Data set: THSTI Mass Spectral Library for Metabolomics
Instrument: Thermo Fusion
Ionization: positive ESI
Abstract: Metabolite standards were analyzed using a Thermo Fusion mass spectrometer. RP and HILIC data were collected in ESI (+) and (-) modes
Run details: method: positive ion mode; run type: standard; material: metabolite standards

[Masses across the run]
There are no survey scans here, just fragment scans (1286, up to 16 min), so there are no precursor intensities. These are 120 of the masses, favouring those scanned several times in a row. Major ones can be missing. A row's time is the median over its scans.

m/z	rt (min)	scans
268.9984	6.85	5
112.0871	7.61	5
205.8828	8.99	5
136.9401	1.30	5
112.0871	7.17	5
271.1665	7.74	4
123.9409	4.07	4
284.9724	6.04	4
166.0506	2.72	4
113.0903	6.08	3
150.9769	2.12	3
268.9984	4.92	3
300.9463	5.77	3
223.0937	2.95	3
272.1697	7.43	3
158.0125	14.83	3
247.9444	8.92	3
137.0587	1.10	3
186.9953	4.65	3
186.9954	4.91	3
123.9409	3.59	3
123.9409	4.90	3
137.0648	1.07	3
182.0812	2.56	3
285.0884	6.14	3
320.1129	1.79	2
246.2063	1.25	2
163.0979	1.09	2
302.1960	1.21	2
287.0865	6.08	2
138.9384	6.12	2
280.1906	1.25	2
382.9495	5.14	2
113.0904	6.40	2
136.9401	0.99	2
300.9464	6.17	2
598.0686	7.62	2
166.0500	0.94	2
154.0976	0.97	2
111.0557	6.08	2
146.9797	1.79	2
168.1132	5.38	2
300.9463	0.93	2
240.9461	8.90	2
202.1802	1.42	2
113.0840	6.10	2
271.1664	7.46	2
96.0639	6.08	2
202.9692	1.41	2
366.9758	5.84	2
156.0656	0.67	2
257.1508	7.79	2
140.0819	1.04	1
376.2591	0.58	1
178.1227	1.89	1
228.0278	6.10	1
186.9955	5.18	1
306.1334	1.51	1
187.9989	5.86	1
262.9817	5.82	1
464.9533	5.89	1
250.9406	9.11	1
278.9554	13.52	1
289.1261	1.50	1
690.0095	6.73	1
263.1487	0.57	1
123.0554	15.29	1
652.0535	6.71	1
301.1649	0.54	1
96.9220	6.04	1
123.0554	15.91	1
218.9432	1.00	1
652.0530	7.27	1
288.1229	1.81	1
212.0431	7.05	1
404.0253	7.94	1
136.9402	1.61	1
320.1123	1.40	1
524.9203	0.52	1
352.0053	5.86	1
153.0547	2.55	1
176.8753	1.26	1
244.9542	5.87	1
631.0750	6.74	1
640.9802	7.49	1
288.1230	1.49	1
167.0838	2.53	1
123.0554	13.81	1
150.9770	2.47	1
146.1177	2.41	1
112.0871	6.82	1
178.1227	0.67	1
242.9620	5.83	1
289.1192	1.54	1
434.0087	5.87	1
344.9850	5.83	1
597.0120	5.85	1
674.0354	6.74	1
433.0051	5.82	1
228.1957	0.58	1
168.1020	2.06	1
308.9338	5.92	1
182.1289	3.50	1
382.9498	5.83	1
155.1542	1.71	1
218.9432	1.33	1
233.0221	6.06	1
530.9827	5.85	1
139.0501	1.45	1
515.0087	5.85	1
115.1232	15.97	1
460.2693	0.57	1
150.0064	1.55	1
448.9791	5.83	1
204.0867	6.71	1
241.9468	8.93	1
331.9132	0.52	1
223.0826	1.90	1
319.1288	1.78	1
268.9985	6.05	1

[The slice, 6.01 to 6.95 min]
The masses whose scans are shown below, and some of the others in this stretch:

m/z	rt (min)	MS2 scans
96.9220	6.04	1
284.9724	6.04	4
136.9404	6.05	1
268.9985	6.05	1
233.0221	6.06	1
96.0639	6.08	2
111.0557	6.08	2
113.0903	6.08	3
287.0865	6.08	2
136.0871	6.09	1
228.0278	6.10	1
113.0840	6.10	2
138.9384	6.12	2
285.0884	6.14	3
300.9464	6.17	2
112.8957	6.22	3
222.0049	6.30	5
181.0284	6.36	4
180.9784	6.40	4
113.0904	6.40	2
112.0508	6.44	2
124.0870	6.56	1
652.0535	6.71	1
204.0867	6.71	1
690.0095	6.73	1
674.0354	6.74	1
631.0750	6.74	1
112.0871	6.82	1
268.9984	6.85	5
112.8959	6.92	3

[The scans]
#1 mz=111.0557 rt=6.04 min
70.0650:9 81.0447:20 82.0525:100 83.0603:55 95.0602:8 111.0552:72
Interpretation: C5H7N2O+; most likely C5H6N2O as [M+H]+. No structure assigned. Confidence 0.99. Likely class: Azoles.
Peaks:
81.0447 C4H5N2+ loss of CH2O
83.0603 C4H7N2+ loss of CO
111.0552 C5H7N2O+ precursor
Structure candidates for C5H6N2O [M+H]+, most likely first:
Imidazole-4-acetaldehyde, O=CCc1c[nH]cn1, p=49%
something else, p=51%

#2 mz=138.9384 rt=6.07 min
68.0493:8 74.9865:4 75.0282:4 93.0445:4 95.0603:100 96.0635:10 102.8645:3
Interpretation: Unassigned.

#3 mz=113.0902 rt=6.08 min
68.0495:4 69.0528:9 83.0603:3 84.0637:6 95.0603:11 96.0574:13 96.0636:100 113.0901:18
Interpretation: Ion formula probably C5H10N3+. What was isolated is the M+1 isotope of that ion.

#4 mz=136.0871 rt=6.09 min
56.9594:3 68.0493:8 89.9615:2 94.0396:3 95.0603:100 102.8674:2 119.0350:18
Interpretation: The ion is C7H10N3+. Confidence 1.00.
Peaks:
68.0493 C4H6N+ loss of C3H4N2
95.0603 C5H7N2+ loss of C2H3N

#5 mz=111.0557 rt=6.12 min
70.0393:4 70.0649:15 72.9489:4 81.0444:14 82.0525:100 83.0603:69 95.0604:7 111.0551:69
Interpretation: C5H7N2O+; most likely C5H6N2O as [M+H]+. No structure assigned. Confidence 0.98.
Peaks:
81.0444 C4H5N2+ loss of CH2O
83.0603 C4H7N2+ loss of CO
111.0551 C5H7N2O+ precursor
Structure candidates for C5H6N2O [M+H]+, most likely first:
Imidazole-4-acetaldehyde, O=CCc1c[nH]cn1, p=48%
something else, p=52%

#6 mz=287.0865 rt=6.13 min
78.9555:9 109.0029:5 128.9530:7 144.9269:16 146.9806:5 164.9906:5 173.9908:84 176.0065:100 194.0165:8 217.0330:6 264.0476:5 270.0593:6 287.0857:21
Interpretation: Candidate ion formulas, none certain: C11H15N2O7+, score 0.49.

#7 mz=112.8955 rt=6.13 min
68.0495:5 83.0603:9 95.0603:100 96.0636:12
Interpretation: Unassigned.

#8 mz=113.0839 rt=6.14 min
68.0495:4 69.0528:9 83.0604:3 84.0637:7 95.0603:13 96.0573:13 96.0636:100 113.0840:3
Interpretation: Precursor loses NH3 to 96.0573.

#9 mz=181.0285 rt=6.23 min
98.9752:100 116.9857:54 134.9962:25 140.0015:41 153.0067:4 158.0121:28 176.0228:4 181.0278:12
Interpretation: Reads as calcium adduct ion (CaC6H9N2O2+). Confidence 0.89.

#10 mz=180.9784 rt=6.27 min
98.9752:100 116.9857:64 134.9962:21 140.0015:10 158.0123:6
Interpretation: Reads as inorganic or metal-containing ion. Confidence 0.80.

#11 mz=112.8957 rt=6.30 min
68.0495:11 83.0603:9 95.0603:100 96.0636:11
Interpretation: Unknown.

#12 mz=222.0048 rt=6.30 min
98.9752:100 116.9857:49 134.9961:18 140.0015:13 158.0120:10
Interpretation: Reads as calcium adduct ion (CaC6H9NO4Na+). Confidence 0.94.

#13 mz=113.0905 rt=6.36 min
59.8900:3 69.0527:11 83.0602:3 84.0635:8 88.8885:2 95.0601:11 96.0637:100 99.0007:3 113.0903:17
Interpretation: The ion is C5H10N3+. What was isolated is the M+1 isotope of that ion.

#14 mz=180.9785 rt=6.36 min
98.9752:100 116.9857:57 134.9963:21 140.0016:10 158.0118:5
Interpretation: Reads as inorganic or metal-containing ion. Confidence 0.80.

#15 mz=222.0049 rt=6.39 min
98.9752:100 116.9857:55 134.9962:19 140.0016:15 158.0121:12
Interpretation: Reads as calcium adduct ion (CaC6H9NO4Na+). Confidence 0.94.

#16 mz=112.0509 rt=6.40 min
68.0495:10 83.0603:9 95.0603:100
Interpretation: Ion formula probably C4H6N3O+. May be an in-source fragment. Much of the strong signal is not assigned to this ion.

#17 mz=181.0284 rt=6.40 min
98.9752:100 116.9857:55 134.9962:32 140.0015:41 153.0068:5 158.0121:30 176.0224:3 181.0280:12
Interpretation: Reads as calcium adduct ion (CaC6H9N2O2+). Confidence 0.89.

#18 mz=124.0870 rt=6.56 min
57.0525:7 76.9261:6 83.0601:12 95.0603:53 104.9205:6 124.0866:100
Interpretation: C6H10N3+; most likely C6H9N3 as [M+H]+. No structure assigned. Confidence 0.90.
Peaks:
83.0601 C4H7N2+ loss of C2H3N
95.0603 C5H7N2+ loss of CH3N
124.0866 C6H10N3+ precursor

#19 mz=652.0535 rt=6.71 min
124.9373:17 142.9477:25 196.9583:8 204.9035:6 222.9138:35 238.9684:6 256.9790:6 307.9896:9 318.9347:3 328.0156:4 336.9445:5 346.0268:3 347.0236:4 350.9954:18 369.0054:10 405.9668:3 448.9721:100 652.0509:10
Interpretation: Reads as inorganic or metal-containing ion. Confidence 0.80.

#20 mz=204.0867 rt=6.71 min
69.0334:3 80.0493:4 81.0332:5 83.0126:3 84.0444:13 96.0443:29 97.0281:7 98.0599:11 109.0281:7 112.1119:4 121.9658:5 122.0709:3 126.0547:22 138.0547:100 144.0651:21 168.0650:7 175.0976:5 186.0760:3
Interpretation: The ion is C8H14NO5+. Confidence 1.00.
Peaks:
81.0332 C5H5O+
84.0444 C4H6NO+
96.0443 C5H6NO+
97.0281 C5H5O2+
98.0599 C5H8NO+
109.0281 C6H5O2+
126.0547 C6H8NO2+ loss of C2H6O3
138.0547 C7H8NO2+
144.0651 C6H10NO3+ loss of C2H4O2
168.0650 C8H10NO3+ loss of 2 H2O

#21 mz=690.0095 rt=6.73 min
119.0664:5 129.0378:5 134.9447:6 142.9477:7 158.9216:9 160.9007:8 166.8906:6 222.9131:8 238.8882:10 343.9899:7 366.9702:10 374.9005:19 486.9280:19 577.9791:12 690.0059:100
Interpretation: Reads as inorganic or metal-containing ion. Confidence 0.65.

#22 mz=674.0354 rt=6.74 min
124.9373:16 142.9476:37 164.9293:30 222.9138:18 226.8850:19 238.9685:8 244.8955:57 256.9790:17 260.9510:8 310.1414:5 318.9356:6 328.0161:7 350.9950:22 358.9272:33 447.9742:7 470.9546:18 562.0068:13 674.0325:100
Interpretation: Reads as inorganic or metal-containing ion. Confidence 0.80.

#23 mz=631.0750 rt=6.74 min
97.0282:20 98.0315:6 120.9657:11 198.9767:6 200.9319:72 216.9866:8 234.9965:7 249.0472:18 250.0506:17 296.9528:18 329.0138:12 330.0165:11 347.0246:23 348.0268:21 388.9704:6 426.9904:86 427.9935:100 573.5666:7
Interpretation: Precursor loses C8H13NO5 to 427.9935. Small ions: 97.0282 C5H5O2+.

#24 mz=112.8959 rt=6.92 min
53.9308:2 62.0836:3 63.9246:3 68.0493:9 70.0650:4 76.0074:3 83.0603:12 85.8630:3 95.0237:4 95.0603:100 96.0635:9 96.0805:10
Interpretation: Not annotated.

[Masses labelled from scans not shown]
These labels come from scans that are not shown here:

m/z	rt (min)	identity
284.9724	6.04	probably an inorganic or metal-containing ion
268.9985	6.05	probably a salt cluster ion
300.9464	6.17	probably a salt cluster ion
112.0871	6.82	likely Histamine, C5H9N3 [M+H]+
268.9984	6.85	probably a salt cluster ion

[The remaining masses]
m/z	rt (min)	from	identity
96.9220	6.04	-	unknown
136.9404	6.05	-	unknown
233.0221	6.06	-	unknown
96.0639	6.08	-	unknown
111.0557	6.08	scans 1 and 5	probably C5H6N2O [M+H]+
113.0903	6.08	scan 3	perhaps an isotope peak of C5H10N3+
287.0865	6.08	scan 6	unknown
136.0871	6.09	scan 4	C7H10N3+
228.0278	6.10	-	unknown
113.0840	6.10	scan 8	unknown
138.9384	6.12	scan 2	unknown
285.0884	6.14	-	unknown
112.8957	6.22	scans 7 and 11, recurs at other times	unknown (perhaps background, or a peak's tail)
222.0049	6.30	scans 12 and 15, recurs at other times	probably a calcium adduct ion (perhaps background, or a peak's tail)
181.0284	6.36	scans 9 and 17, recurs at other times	probably a calcium adduct ion (perhaps background, or a peak's tail)
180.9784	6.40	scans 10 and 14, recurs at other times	probably an inorganic or metal-containing ion (perhaps background, or a peak's tail)
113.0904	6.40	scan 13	perhaps an isotope peak of C5H10N3+
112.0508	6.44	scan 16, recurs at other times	tentatively C4H6N3O+ (the spectrum may be mixed) (perhaps background, or a peak's tail)
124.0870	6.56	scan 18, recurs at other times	probably C6H9N3 [M+H]+ (perhaps background, or a peak's tail)
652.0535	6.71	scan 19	probably an inorganic or metal-containing ion
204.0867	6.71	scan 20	C8H14NO5+
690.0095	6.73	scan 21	probably an inorganic or metal-containing ion
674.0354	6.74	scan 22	probably an inorganic or metal-containing ion
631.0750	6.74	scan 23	unknown
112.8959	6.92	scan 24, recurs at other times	unknown (perhaps background, or a peak's tail)